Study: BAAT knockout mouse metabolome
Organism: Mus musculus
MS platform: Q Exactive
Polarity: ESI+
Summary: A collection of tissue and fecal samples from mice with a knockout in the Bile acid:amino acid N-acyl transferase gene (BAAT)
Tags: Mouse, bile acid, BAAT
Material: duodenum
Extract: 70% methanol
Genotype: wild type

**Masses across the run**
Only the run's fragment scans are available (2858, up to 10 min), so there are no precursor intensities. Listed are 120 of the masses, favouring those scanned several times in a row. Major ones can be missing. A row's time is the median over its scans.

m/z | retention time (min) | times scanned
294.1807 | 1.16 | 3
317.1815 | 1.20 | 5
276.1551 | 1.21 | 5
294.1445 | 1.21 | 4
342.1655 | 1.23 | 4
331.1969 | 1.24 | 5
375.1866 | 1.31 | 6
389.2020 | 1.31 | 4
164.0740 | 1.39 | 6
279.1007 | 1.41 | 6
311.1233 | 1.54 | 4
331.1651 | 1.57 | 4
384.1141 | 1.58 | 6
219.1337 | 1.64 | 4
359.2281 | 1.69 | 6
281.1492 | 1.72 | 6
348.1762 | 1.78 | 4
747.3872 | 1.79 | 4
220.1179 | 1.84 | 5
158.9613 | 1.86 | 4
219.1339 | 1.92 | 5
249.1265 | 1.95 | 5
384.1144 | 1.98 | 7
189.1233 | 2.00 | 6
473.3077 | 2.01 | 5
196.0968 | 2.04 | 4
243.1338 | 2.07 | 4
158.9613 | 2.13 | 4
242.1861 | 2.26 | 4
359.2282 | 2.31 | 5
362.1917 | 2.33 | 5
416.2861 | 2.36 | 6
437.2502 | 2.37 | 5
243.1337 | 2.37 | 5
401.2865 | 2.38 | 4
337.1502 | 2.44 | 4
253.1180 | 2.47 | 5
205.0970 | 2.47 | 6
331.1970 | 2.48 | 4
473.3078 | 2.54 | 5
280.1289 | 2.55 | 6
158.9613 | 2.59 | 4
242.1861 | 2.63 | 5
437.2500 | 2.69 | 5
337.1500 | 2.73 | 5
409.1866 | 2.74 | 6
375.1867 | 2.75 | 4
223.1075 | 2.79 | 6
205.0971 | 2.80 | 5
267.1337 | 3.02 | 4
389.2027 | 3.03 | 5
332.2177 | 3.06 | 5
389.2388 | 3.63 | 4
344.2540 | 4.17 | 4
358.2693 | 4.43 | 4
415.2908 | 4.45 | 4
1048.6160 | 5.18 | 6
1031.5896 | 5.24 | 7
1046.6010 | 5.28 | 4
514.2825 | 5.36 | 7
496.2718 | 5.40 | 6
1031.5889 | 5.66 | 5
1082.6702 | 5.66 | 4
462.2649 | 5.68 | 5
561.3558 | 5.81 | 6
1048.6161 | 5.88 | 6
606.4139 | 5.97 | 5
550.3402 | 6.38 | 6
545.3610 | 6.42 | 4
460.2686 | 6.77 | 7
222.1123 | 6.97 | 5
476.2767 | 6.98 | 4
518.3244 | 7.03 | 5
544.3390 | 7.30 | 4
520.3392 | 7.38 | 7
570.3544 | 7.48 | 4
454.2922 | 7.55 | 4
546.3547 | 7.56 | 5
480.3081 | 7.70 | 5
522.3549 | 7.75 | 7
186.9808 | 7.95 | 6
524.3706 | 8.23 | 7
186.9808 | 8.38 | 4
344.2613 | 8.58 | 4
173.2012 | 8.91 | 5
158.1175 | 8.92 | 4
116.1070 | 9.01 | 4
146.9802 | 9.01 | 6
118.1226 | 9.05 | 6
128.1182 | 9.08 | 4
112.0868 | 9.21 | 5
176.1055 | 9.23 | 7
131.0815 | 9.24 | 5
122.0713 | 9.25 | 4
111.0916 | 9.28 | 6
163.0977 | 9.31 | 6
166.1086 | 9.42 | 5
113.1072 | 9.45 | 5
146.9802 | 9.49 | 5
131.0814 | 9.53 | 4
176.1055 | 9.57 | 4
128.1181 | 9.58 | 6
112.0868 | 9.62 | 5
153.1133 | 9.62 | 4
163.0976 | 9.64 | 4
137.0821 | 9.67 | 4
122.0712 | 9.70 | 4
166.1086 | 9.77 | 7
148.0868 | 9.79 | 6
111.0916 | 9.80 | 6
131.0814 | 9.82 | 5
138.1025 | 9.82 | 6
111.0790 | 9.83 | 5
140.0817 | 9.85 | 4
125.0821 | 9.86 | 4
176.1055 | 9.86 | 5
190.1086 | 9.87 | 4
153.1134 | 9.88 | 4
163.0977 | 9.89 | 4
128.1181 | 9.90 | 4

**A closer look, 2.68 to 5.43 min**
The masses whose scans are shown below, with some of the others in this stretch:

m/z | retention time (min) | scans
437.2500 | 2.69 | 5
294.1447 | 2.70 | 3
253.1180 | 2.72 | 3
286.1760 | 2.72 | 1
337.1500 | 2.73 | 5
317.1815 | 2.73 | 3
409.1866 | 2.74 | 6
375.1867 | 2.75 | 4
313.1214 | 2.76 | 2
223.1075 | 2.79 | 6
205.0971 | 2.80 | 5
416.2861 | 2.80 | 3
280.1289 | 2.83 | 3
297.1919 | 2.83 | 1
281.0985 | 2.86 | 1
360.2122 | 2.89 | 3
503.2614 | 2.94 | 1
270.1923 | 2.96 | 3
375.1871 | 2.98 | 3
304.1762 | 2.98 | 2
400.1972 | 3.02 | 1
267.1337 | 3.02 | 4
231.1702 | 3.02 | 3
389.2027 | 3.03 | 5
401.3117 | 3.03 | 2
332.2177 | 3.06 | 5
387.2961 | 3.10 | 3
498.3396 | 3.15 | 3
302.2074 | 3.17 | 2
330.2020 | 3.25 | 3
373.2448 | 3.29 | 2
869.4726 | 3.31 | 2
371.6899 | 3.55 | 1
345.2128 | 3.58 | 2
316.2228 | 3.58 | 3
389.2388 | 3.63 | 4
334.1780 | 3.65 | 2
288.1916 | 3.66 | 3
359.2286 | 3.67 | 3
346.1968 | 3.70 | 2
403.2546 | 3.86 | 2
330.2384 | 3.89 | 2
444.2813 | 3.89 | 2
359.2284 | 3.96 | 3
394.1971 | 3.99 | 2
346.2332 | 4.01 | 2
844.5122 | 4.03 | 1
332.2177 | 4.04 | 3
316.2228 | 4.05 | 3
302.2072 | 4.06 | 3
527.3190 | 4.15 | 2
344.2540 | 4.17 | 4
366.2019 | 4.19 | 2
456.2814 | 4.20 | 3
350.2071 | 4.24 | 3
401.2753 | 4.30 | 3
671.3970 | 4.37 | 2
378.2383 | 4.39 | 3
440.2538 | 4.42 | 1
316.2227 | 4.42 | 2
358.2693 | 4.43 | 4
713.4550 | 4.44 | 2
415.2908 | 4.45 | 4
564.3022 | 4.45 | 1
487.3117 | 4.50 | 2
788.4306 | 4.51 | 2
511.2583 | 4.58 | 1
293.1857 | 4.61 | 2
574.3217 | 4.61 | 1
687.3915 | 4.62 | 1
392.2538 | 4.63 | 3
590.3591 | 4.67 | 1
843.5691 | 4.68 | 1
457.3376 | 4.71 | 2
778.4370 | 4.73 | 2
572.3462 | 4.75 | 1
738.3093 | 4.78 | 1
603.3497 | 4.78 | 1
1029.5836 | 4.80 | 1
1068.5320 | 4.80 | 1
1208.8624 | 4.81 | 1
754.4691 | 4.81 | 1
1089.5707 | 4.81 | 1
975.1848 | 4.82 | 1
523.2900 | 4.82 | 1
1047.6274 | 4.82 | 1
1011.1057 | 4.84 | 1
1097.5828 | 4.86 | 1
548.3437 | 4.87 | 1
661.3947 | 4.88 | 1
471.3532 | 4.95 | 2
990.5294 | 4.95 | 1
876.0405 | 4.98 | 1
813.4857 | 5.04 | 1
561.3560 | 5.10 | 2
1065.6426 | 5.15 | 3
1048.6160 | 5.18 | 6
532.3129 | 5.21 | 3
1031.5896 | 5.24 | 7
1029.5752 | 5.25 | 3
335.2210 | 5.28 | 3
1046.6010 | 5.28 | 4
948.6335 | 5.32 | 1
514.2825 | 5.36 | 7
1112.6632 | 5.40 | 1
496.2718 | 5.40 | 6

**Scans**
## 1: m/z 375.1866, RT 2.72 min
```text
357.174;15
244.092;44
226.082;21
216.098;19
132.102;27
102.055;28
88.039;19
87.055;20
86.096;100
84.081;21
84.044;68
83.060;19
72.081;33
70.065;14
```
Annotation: Tentatively Asn-Glu-Ile, CCC(C)C(NC(=O)C(CCC(=O)O)NC(=O)C(N)CC(N)=O)C(=O)O or a related isomer (C15H26N4O7, [M+H]+).
Fragment ions:
- 70.065 C4H8N+
- 72.081 C4H10N+
- 83.060 C4H7N2+
- 84.044 C4H6NO+
- 84.081 C5H10N+
- 86.096 C5H12N+
- 87.055 C3H7N2O+
- 88.039 C3H6NO2+
- 102.055 C4H8NO2+
- 132.102 C6H14NO2+
- 216.098 C8H14N3O4+
- 226.082 C9H12N3O4+
- 244.092 C9H14N3O5+
Candidates for C15H26N4O7 [M+H]+, with the chance of each:
- 0.34 Asn-Glu-Ile, CCC(C)C(NC(=O)C(CCC(=O)O)NC(=O)C(N)CC(N)=O)C(=O)O
- 0.03 Asn-Glu-Leu, CC(C)CC(NC(=O)C(CCC(=O)O)NC(=O)C(N)CC(N)=O)C(=O)O
- 0.63 none of these

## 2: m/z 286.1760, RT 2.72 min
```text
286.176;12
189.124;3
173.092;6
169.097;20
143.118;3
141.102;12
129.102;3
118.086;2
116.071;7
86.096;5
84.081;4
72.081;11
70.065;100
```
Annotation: Tentatively Ala-Pro-Val, CC(N)C(=O)N1CCCC1C(=O)NC(C(=O)O)C(C)C or a related isomer (C13H23N3O4, [M+H]+).
Fragment ions:
- 70.065 C4H8N+
- 72.081 C4H10N+
- 84.081 C5H10N+
- 86.096 C5H12N+
- 116.071 C5H10NO2+
- 141.102 C7H13N2O+
- 169.097 C8H13N2O2+
- 173.092 C7H13N2O3+
- 286.176 C13H24N3O4+ (precursor)

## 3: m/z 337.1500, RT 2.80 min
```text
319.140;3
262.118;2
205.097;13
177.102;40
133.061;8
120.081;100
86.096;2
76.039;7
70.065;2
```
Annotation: Tentatively NCC(=O)NC(Cc1ccccc1)C(=O)NCC(=O)NCC(=O)O or a related isomer (C15H20N4O5, [M+H]+).
Fragment ions:
- 76.039 C2H6NO2+
- 120.081 C8H10N+
- 133.061 C4H9N2O3+
- 177.102 C10H13N2O+
- 205.097 C11H13N2O2+

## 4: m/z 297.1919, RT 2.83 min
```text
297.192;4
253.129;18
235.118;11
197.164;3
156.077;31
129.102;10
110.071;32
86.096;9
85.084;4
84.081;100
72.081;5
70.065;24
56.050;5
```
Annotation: Formula candidates: C14H25N4O3+ 0.76. If right, neutral C14H24N4O3, [M+H]+. If C14H25N4O3+: peaks explained: 253.129 C11H17N4O3+, 235.118 C11H15N4O2+, 156.077 C6H10N3O2+, 129.102 C6H13N2O+, 110.071 C5H8N3+, 86.096 C5H12N+, 84.081 C5H10N+, 72.081 C4H10N+, 70.065 C4H8N+, 56.050 C3H6N+.

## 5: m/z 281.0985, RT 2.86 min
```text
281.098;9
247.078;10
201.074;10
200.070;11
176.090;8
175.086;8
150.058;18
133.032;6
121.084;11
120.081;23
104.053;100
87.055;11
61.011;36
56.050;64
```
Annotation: [M+H]+ of C10H20N2O3S2; probably H-met-met-oh, CSCCC(N)C(=O)NC(CCSC)C(=O)O or a near isomer.
Fragment ions:
- 56.050 C3H6N+
- 61.011 C2H5S+
- 87.055 C3H7N2O+
- 104.053 C4H10NS+
- 120.081 C8H10N+
- 133.032 C5H9O2S+
- 150.058 C5H12NO2S+
- 281.098 C10H21N2O3S2+ (precursor)

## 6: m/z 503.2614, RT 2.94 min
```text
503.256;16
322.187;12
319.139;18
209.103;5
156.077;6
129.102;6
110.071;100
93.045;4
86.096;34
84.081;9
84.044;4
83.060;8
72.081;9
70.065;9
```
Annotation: Fragments with one fitting formula: 156.077 C6H10N3O2+, 129.102 C6H13N2O+, 110.071 C5H8N3+, 86.096 C5H12N+, 84.081 C5H10N+, 83.060 C4H7N2+, 72.081 C4H10N+, 70.065 C4H8N+. Often a marker: 110.071 (histidine immonium), 86.096 (leucine or isoleucine immonium); isomers are possible.

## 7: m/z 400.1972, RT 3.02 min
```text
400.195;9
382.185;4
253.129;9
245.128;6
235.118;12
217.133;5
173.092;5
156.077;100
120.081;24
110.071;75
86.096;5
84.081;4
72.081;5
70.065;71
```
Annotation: Tentatively NC(Cc1ccccc1)C(=O)N1CCCC1C(=O)NC(Cc1cnc[nH]1)C(=O)O or a related isomer (C20H25N5O4, [M+H]+).
Fragment ions:
- 70.065 C4H8N+
- 72.081 C4H10N+
- 84.081 C5H10N+
- 86.096 C5H12N+
- 110.071 C5H8N3+
- 120.081 C8H10N+
- 156.077 C6H10N3O2+
- 173.092 C7H13N2O3+
- 217.133 C13H17N2O+
- 235.118 C11H15N4O2+
- 245.128 C14H17N2O2+
- 253.129 C11H17N4O3+
- 400.195 C20H26N5O4+ (precursor)

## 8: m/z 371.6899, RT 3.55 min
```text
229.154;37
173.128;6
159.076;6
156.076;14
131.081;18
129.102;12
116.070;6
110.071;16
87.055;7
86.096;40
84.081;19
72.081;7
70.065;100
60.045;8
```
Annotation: Fragments with one fitting formula: 159.076 C6H11N2O3+, 156.076 C6H10N3O2+, 131.081 C5H11N2O2+, 129.102 C6H13N2O+, 116.070 C5H10NO2+, 110.071 C5H8N3+, 87.055 C3H7N2O+, 86.096 C5H12N+, 84.081 C5H10N+, 72.081 C4H10N+, 70.065 C4H8N+, 60.045 C2H6NO+. Often a marker: 110.071 (histidine immonium), 86.096 (leucine or isoleucine immonium), 84.081 (lysine or pipecolate immonium); isomers are possible.

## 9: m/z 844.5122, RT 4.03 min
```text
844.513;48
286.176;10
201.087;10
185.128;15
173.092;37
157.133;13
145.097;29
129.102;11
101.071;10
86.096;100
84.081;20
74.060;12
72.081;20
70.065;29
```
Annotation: Fragments with one fitting formula: 173.092 C7H13N2O3+, 157.133 C8H17N2O+, 145.097 C6H13N2O2+, 129.102 C6H13N2O+, 101.071 C4H9N2O+, 86.096 C5H12N+, 84.081 C5H10N+, 74.060 C3H8NO+, 72.081 C4H10N+, 70.065 C4H8N+. Often a marker: 86.096 (leucine or isoleucine immonium), 84.081 (lysine or pipecolate immonium), 70.065 (proline immonium); isomers are possible.

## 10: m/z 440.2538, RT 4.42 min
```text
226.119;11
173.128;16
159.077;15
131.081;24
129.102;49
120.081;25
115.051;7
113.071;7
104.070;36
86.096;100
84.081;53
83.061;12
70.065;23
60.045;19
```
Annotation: Best ion formula, uncertain: C25H34N3O4+.
Fragment ions:
- 60.045 C2H6NO+
- 70.065 C4H8N+
- 83.061 C4H7N2+
- 84.081 C5H10N+
- 86.096 C5H12N+
- 104.070 C4H10NO2+
- 113.071 C5H9N2O+
- 115.051 C4H7N2O2+
- 120.081 C8H10N+
- 129.102 C6H13N2O+
- 131.081 C5H11N2O2+
- 159.077 C6H11N2O3+
- 173.128 C8H17N2O2+
- 226.119 C10H16N3O3+

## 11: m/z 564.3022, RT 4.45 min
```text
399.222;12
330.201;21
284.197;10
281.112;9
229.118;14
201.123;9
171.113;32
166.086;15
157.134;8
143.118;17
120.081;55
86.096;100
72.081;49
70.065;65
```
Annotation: Likely formula C27H41N5O8 ([M+H]+, ion C27H42N5O8+).
Fragment ions:
- 70.065 C4H8N+
- 72.081 C4H10N+
- 86.096 C5H12N+
- 120.081 C8H10N+
- 143.118 C7H15N2O+
- 157.134 C8H17N2O+
- 166.086 C9H12NO2+
- 171.113 C8H15N2O2+
- 201.123 C9H17N2O3+
- 229.118 C10H17N2O4+
- 281.112 C13H17N2O5+
- 284.197 C14H26N3O3+
- 330.201 C15H28N3O5+
- 399.222 C18H31N4O6+

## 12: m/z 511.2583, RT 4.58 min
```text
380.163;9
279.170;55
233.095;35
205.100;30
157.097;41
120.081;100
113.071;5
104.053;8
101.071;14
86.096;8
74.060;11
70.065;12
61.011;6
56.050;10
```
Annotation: Likely formula C24H38N4O6S ([M+H]+, ion C24H39N4O6S+).
Fragment ions:
- 56.050 C3H6N+
- 61.011 C2H5S+
- 70.065 C4H8N+
- 74.060 C3H8NO+
- 86.096 C5H12N+
- 101.071 C4H9N2O+
- 104.053 C4H10NS+
- 113.071 C5H9N2O+
- 120.081 C8H10N+
- 157.097 C7H13N2O2+
- 279.170 C15H23N2O3+
- 380.163 C18H26N3O4S+

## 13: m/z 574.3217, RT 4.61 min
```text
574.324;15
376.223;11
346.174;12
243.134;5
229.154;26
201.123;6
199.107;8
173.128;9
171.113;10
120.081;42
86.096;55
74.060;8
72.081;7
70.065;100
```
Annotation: Likely formula C29H43N5O7 ([M+H]+, ion C29H44N5O7+). Likely class: Polypeptides.
Fragment ions:
- 70.065 C4H8N+
- 72.081 C4H10N+
- 74.060 C3H8NO+
- 86.096 C5H12N+
- 120.081 C8H10N+
- 171.113 C8H15N2O2+
- 173.128 C8H17N2O2+
- 199.107 C9H15N2O3+
- 201.123 C9H17N2O3+
- 229.154 C11H21N2O3+
- 243.134 C11H19N2O4+
- 376.223 C20H30N3O4+
- 574.324 C29H44N5O7+ (precursor)

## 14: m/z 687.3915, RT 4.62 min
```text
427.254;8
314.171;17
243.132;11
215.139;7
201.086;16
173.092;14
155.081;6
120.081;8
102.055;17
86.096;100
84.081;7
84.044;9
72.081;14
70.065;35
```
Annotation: Likely formula C31H54N6O11 ([M+H]+, ion C31H55N6O11+).
Fragment ions:
- 70.065 C4H8N+
- 72.081 C4H10N+
- 84.044 C4H6NO+
- 84.081 C5H10N+
- 86.096 C5H12N+
- 102.055 C4H8NO2+
- 120.081 C8H10N+
- 155.081 C7H11N2O2+
- 173.092 C7H13N2O3+
- 201.086 C8H13N2O4+
- 215.139 C10H19N2O3+
- 243.132 C9H17N5O3+•
- 314.171 C14H24N3O5+

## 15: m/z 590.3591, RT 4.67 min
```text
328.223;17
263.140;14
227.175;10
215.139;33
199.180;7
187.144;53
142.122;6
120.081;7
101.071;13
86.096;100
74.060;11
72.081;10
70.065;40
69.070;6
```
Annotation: Likely formula C27H51N5O7S ([M+H]+, ion C27H52N5O7S+). Likely class: Carboxylic acids and derivatives.
Fragment ions:
- 69.070 C5H9+
- 70.065 C4H8N+
- 72.081 C4H10N+
- 74.060 C3H8NO+
- 86.096 C5H12N+
- 101.071 C4H9N2O+
- 120.081 C8H10N+
- 142.122 C8H16NO+
- 187.144 C9H19N2O2+
- 199.180 C11H23N2O+
- 215.139 C10H19N2O3+
- 227.175 C12H23N2O2+
- 328.223 C16H30N3O4+

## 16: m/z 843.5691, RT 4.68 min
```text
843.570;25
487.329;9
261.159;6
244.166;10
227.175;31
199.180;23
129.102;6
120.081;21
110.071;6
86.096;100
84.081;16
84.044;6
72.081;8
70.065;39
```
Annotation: Likely formula C44H74N8O8 ([M+H]+, ion C44H75N8O8+).
Fragment ions:
- 70.065 C4H8N+
- 72.081 C4H10N+
- 84.044 C4H6NO+
- 84.081 C5H10N+
- 86.096 C5H12N+
- 110.071 C5H8N3+
- 120.081 C8H10N+
- 129.102 C6H13N2O+
- 199.180 C11H23N2O+
- 227.175 C12H23N2O2+
- 244.166 C11H22N3O3+
- 261.159 C15H21N2O2+
- 843.570 C44H75N8O8+ (precursor)

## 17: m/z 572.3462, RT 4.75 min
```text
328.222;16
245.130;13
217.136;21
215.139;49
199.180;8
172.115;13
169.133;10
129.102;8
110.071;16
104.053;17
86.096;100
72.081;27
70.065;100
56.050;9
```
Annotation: Likely formula C27H49N5O6S ([M+H]+, ion C27H50N5O6S+). Likely class: Polypeptides.
Fragment ions:
- 56.050 C3H6N+
- 70.065 C4H8N+
- 72.081 C4H10N+
- 86.096 C5H12N+
- 104.053 C4H10NS+
- 110.071 C5H8N3+
- 129.102 C6H13N2O+
- 169.133 C9H17N2O+
- 172.115 C9H18NS+
- 199.180 C11H23N2O+
- 215.139 C10H19N2O3+
- 217.136 C10H21N2OS+
- 328.222 C16H30N3O4+

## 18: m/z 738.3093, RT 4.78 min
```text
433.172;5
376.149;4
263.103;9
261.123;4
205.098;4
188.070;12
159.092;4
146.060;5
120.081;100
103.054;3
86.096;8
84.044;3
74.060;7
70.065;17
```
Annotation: Likely formula C35H43N7O11 ([M+H]+, ion C35H44N7O11+).
Fragment ions:
- 70.065 C4H8N+
- 74.060 C3H8NO+
- 86.096 C5H12N+
- 120.081 C8H10N+
- 146.060 C9H8NO+
- 188.070 C11H10NO2+
- 263.103 C13H15N2O4+
- 376.149 C18H22N3O6+
- 433.172 C20H25N4O7+

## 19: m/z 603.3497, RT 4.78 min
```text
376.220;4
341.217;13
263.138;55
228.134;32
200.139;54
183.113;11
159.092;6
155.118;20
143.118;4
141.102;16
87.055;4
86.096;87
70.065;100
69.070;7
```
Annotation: Likely formula C30H46N6O7 ([M+H]+, ion C30H47N6O7+).
Fragment ions:
- 69.070 C5H9+
- 70.065 C4H8N+
- 86.096 C5H12N+
- 87.055 C3H7N2O+
- 141.102 C7H13N2O+
- 143.118 C7H15N2O+
- 155.118 C8H15N2O+
- 159.092 C10H11N2+
- 183.113 C9H15N2O2+
- 200.139 C9H18N3O2+
- 228.134 C10H18N3O3+
- 263.138 C14H19N2O3+
- 341.217 C16H29N4O4+
Candidates for C30H46N6O7 [M+H]+, with the chance of each:
- 0.11 CCC(C)C(NC(=O)C(N)CC(N)=O)C(=O)NC(C(=O)N1CCCC1C(=O)NC(Cc1ccccc1)C(=O)O)C(C)CC (in silico)
- 0.89 none of these

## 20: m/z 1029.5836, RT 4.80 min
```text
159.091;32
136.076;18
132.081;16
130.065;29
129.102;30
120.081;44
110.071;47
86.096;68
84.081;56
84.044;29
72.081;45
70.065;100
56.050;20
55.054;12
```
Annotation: Fragments with one fitting formula: 159.091 C10H11N2+, 136.076 C8H10NO+, 132.081 C9H10N+, 130.065 C9H8N+, 129.102 C6H13N2O+, 120.081 C8H10N+, 110.071 C5H8N3+, 86.096 C5H12N+, 84.081 C5H10N+, 84.044 C4H6NO+, 72.081 C4H10N+, 70.065 C4H8N+, 56.050 C3H6N+, 55.054 C4H7+. Often a marker: 159.091 (tryptophan immonium), 136.076 (tyrosine immonium), 130.065 (indole methylene); isomers are possible.

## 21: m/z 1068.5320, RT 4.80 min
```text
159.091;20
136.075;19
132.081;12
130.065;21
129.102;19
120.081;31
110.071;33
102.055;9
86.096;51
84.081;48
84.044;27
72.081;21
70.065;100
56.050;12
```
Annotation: Best ion formula, uncertain: C52H87NNaO16S2+. This ion alone may not settle the call.
Fragment ions:
- 56.050 C3H6N+
- 70.065 C4H8N+
- 72.081 C4H10N+
- 84.044 C4H6NO+
- 84.081 C5H10N+
- 86.096 C5H12N+
- 102.055 C4H8NO2+
- 120.081 C8H10N+
- 130.065 C9H8N+
- 132.081 C9H10N+
- 136.075 C8H10NO+

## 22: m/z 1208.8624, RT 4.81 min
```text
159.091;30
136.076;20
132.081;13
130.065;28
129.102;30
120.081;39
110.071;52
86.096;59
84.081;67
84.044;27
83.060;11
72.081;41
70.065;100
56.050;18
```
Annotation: Fragments with one fitting formula: 159.091 C10H11N2+, 136.076 C8H10NO+, 132.081 C9H10N+, 130.065 C9H8N+, 129.102 C6H13N2O+, 120.081 C8H10N+, 110.071 C5H8N3+, 86.096 C5H12N+, 84.081 C5H10N+, 84.044 C4H6NO+, 83.060 C4H7N2+, 72.081 C4H10N+, 70.065 C4H8N+, 56.050 C3H6N+. Often a marker: 159.091 (tryptophan immonium), 136.076 (tyrosine immonium), 130.065 (indole methylene); isomers are possible.

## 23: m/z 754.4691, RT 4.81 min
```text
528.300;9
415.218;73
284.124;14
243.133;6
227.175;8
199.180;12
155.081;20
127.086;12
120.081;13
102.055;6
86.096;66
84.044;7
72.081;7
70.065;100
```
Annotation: Likely formula C36H63N7O10 ([M+H]+, ion C36H64N7O10+).
Fragment ions:
- 70.065 C4H8N+
- 72.081 C4H10N+
- 84.044 C4H6NO+
- 86.096 C5H12N+
- 102.055 C4H8NO2+
- 120.081 C8H10N+
- 127.086 C6H11N2O+
- 155.081 C7H11N2O2+
- 199.180 C11H23N2O+
- 227.175 C12H23N2O2+
- 243.133 C11H19N2O4+
- 284.124 C12H18N3O5+
- 415.218 C18H31N4O7+
- 528.300 C19H42N7O10+

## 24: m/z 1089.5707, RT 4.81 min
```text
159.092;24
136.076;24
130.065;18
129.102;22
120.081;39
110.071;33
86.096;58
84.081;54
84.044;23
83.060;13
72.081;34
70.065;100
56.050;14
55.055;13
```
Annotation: Fragments with one fitting formula: 159.092 C10H11N2+, 136.076 C8H10NO+, 130.065 C9H8N+, 129.102 C6H13N2O+, 120.081 C8H10N+, 110.071 C5H8N3+, 86.096 C5H12N+, 84.081 C5H10N+, 84.044 C4H6NO+, 83.060 C4H7N2+, 72.081 C4H10N+, 70.065 C4H8N+, 56.050 C3H6N+, 55.055 C4H7+. Often a marker: 159.092 (tryptophan immonium), 136.076 (tyrosine immonium), 130.065 (indole methylene); isomers are possible.

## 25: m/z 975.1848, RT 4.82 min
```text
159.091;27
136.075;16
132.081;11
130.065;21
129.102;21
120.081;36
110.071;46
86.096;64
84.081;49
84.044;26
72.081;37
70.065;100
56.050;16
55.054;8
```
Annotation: Fragments with one fitting formula: 159.091 C10H11N2+, 136.075 C8H10NO+, 132.081 C9H10N+, 130.065 C9H8N+, 129.102 C6H13N2O+, 120.081 C8H10N+, 110.071 C5H8N3+, 86.096 C5H12N+, 84.081 C5H10N+, 84.044 C4H6NO+, 72.081 C4H10N+, 70.065 C4H8N+, 56.050 C3H6N+, 55.054 C4H7+. Often a marker: 159.091 (tryptophan immonium), 136.075 (tyrosine immonium), 130.065 (indole methylene); isomers are possible.

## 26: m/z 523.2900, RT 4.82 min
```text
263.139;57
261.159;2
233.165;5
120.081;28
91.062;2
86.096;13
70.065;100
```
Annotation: The ion is C29H39N4O5+.
Fragment ions:
- 70.065 C4H8N+
- 86.096 C5H12N+
- 120.081 C8H10N+
- 233.165 C14H21N2O+
- 263.139 C14H19N2O3+

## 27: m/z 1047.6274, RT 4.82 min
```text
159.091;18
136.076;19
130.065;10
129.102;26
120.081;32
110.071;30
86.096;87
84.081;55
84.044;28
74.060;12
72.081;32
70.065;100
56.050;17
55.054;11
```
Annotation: Fragments with one fitting formula: 159.091 C10H11N2+, 136.076 C8H10NO+, 130.065 C9H8N+, 129.102 C6H13N2O+, 120.081 C8H10N+, 110.071 C5H8N3+, 86.096 C5H12N+, 84.081 C5H10N+, 84.044 C4H6NO+, 74.060 C3H8NO+, 72.081 C4H10N+, 70.065 C4H8N+, 56.050 C3H6N+, 55.054 C4H7+. Often a marker: 159.091 (tryptophan immonium), 136.076 (tyrosine immonium), 120.081 (phenylalanine immonium); isomers are possible.

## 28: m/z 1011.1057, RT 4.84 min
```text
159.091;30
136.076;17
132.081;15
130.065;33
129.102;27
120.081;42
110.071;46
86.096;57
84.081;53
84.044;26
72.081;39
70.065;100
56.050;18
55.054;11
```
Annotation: Fragments with one fitting formula: 159.091 C10H11N2+, 136.076 C8H10NO+, 132.081 C9H10N+, 130.065 C9H8N+, 129.102 C6H13N2O+, 120.081 C8H10N+, 110.071 C5H8N3+, 86.096 C5H12N+, 84.081 C5H10N+, 84.044 C4H6NO+, 72.081 C4H10N+, 70.065 C4H8N+, 56.050 C3H6N+, 55.054 C4H7+. Often a marker: 159.091 (tryptophan immonium), 136.076 (tyrosine immonium), 130.065 (indole methylene); isomers are possible.

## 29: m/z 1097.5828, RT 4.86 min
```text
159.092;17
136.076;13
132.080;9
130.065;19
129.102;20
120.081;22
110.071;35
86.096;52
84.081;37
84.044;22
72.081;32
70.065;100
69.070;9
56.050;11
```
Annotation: Fragments with one fitting formula: 159.092 C10H11N2+, 136.076 C8H10NO+, 132.080 C9H10N+, 130.065 C9H8N+, 129.102 C6H13N2O+, 120.081 C8H10N+, 110.071 C5H8N3+, 86.096 C5H12N+, 84.081 C5H10N+, 84.044 C4H6NO+, 72.081 C4H10N+, 70.065 C4H8N+, 69.070 C5H9+, 56.050 C3H6N+. Often a marker: 159.092 (tryptophan immonium), 130.065 (indole methylene), 120.081 (phenylalanine immonium); isomers are possible.

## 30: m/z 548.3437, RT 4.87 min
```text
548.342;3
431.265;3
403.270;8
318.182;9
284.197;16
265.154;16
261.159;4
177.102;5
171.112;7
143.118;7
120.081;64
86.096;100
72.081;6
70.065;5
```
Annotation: Likely formula C28H45N5O6 ([M+H]+, ion C28H46N5O6+).
Fragment ions:
- 70.065 C4H8N+
- 72.081 C4H10N+
- 86.096 C5H12N+
- 120.081 C8H10N+
- 143.118 C7H15N2O+
- 171.112 C8H15N2O2+
- 177.102 C10H13N2O+
- 261.159 C15H21N2O2+
- 265.154 C14H21N2O3+
- 284.197 C14H26N3O3+
- 318.182 C17H24N3O3+
- 403.270 C22H35N4O3+
- 548.342 C28H46N5O6+ (precursor)

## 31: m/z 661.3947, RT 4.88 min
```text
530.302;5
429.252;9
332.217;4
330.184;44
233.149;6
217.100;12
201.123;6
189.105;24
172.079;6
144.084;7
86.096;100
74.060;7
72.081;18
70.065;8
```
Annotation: Fragments with one fitting formula: 86.096 C5H12N+, 74.060 C3H8NO+, 72.081 C4H10N+, 70.065 C4H8N+. Often a marker: 86.096 (leucine or isoleucine immonium); isomers are possible.

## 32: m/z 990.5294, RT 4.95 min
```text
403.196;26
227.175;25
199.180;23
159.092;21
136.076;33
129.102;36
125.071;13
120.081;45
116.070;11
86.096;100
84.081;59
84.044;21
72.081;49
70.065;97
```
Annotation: Fragments with one fitting formula: 159.092 C10H11N2+, 136.076 C8H10NO+, 129.102 C6H13N2O+, 125.071 C6H9N2O+, 120.081 C8H10N+, 116.070 C5H10NO2+, 86.096 C5H12N+, 84.081 C5H10N+, 84.044 C4H6NO+, 72.081 C4H10N+, 70.065 C4H8N+. Often a marker: 159.092 (tryptophan immonium), 136.076 (tyrosine immonium), 120.081 (phenylalanine immonium); isomers are possible.

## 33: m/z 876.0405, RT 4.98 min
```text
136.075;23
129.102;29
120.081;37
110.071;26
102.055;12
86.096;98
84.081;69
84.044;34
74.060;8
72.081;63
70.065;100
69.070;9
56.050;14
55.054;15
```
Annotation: Fragments with one fitting formula: 136.075 C8H10NO+, 129.102 C6H13N2O+, 120.081 C8H10N+, 110.071 C5H8N3+, 102.055 C4H8NO2+, 86.096 C5H12N+, 84.081 C5H10N+, 84.044 C4H6NO+, 74.060 C3H8NO+, 72.081 C4H10N+, 70.065 C4H8N+, 69.070 C5H9+, 56.050 C3H6N+, 55.054 C4H7+. Often a marker: 136.075 (tyrosine immonium), 120.081 (phenylalanine immonium), 110.071 (histidine immonium); isomers are possible.

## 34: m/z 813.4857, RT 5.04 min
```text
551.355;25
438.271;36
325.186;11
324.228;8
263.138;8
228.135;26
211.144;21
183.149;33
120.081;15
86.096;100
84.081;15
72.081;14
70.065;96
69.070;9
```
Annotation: Likely formula C41H64N8O9 ([M+H]+, ion C41H65N8O9+).
Fragment ions:
- 69.070 C5H9+
- 70.065 C4H8N+
- 72.081 C4H10N+
- 84.081 C5H10N+
- 86.096 C5H12N+
- 120.081 C8H10N+
- 183.149 C10H19N2O+
- 211.144 C11H19N2O2+
- 263.138 C14H19N2O3+
- 324.228 C17H30N3O3+
- 551.355 C27H47N6O6+

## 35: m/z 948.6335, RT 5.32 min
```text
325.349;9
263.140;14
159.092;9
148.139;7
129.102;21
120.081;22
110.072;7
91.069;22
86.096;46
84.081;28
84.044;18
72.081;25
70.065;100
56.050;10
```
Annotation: Fragments with one fitting formula: 159.092 C10H11N2+, 129.102 C6H13N2O+, 120.081 C8H10N+, 86.096 C5H12N+, 84.081 C5H10N+, 84.044 C4H6NO+, 72.081 C4H10N+, 70.065 C4H8N+, 56.050 C3H6N+. Often a marker: 120.081 (phenylalanine immonium), 86.096 (leucine or isoleucine immonium), 84.081 (lysine or pipecolate immonium); isomers are possible.

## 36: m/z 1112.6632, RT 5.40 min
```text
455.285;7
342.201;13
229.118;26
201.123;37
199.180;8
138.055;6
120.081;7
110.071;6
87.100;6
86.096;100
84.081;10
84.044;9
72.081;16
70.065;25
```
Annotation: Fragments with one fitting formula: 138.055 C7H8NO2+, 120.081 C8H10N+, 110.071 C5H8N3+, 86.096 C5H12N+, 84.081 C5H10N+, 84.044 C4H6NO+, 72.081 C4H10N+, 70.065 C4H8N+. Often a marker: 86.096 (leucine or isoleucine immonium), 70.065 (proline immonium); isomers are possible.

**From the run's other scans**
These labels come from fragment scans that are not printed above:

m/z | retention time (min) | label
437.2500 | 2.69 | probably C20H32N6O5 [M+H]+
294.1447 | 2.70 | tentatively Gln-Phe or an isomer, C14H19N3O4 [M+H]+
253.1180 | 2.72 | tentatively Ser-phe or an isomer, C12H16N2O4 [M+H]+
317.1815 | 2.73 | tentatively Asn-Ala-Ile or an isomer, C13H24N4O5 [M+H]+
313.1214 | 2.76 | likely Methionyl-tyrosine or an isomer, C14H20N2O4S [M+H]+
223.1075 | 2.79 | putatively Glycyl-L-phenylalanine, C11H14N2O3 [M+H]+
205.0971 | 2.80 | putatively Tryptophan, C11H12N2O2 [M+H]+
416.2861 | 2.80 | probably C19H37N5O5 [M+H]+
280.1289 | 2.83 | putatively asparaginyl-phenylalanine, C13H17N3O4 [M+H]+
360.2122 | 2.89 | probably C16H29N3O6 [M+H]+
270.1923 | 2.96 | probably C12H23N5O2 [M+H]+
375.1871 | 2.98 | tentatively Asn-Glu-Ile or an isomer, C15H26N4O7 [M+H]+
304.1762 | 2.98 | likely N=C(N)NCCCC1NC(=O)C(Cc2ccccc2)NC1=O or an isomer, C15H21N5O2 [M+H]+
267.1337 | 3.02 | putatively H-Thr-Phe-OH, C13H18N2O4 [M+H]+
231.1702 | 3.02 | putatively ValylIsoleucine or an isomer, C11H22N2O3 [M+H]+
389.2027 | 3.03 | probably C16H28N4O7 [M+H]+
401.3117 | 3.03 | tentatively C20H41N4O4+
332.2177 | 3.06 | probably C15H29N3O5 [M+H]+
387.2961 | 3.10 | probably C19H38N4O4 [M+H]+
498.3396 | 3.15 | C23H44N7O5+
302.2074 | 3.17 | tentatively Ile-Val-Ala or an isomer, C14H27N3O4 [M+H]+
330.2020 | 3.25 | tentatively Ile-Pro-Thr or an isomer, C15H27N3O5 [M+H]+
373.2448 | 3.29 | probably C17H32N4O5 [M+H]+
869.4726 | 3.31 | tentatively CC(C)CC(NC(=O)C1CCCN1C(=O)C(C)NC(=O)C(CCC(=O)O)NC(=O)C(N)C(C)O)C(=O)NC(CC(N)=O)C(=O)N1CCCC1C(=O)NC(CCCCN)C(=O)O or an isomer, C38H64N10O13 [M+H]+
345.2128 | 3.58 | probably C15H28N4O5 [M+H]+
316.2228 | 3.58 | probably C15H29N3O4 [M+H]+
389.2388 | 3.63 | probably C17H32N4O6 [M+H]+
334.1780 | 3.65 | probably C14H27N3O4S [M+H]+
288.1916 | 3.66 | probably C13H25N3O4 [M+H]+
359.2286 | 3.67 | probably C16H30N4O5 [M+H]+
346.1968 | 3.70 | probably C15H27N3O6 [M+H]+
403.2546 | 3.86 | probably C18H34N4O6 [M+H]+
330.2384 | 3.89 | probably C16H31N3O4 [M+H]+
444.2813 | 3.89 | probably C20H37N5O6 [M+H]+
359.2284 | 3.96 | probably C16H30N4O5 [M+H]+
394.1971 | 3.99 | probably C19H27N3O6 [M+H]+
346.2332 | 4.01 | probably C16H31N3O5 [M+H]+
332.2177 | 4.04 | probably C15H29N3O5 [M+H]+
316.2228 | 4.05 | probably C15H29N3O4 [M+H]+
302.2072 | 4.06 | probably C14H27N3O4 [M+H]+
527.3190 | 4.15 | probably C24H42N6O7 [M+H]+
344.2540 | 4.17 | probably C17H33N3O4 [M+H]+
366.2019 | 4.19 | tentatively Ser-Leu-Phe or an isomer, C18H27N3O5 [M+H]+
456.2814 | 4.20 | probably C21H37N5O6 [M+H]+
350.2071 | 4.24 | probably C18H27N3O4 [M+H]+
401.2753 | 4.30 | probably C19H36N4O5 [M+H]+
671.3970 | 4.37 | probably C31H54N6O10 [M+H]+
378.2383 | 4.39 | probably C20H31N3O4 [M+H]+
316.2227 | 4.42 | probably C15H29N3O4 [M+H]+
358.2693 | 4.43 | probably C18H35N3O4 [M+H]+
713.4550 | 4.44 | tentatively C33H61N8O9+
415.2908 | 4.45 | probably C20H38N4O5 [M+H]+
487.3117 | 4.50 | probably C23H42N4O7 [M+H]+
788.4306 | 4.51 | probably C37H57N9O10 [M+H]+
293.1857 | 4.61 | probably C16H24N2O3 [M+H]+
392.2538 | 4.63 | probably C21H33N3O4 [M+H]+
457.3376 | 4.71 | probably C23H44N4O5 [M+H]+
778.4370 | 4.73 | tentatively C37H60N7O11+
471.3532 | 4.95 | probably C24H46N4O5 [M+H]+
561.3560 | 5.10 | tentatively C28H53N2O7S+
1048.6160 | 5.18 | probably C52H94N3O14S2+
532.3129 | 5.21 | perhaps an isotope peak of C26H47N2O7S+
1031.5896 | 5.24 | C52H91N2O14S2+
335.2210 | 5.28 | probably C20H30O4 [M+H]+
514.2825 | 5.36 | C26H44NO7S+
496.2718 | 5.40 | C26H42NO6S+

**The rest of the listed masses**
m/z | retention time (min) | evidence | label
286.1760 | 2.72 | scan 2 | tentatively Ala-Pro-Val or an isomer, C13H23N3O4 [M+H]+
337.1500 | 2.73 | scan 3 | tentatively NCC(=O)NC(Cc1ccccc1)C(=O)NCC(=O)NCC(=O)O or an isomer, C15H20N4O5 [M+H]+
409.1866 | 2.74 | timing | probably [2M+H]+ of the molecule that gives 205.0971 (putatively Tryptophan)
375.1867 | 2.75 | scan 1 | tentatively Asn-Glu-Ile or an isomer, C15H26N4O7 [M+H]+
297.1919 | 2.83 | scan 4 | unassigned
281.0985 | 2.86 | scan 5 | likely H-met-met-oh or an isomer, C10H20N2O3S2 [M+H]+
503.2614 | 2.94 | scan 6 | unassigned
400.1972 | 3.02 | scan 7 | tentatively NC(Cc1ccccc1)C(=O)N1CCCC1C(=O)NC(Cc1cnc[nH]1)C(=O)O or an isomer, C20H25N5O4 [M+H]+
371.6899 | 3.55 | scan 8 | unassigned
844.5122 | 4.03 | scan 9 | unassigned
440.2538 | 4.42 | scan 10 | tentatively C25H34N3O4+
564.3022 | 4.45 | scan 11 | probably C27H41N5O8 [M+H]+
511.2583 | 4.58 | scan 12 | probably C24H38N4O6S [M+H]+
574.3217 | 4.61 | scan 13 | probably C29H43N5O7 [M+H]+
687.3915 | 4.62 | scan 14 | probably C31H54N6O11 [M+H]+
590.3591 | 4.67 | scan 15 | probably C27H51N5O7S [M+H]+
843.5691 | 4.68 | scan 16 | probably C44H74N8O8 [M+H]+
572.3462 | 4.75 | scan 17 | probably C27H49N5O6S [M+H]+
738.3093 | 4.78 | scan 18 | probably C35H43N7O11 [M+H]+
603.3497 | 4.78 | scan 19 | probably C30H46N6O7 [M+H]+
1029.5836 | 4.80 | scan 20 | unassigned
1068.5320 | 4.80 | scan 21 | tentatively C52H87NNaO16S2+
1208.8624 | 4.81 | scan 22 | unassigned
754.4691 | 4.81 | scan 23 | probably C36H63N7O10 [M+H]+
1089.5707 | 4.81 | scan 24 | unassigned
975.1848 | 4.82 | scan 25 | unassigned
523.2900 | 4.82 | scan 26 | C29H39N4O5+
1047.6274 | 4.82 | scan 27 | unassigned
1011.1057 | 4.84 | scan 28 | unassigned
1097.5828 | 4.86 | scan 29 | unassigned
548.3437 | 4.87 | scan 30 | probably C28H45N5O6 [M+H]+
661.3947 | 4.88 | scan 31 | unassigned
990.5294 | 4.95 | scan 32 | unassigned
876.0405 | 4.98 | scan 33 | unassigned
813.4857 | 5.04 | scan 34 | probably C41H64N8O9 [M+H]+
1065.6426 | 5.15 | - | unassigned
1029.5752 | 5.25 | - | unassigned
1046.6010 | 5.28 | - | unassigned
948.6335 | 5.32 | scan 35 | unassigned
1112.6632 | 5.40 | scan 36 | unassigned

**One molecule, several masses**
- At 2.80 min, 2 masses probably come from one molecule, putatively Tryptophan (C11H12N2O2): 205.0971 [M+H]+ and 409.1866 [2M+H]+.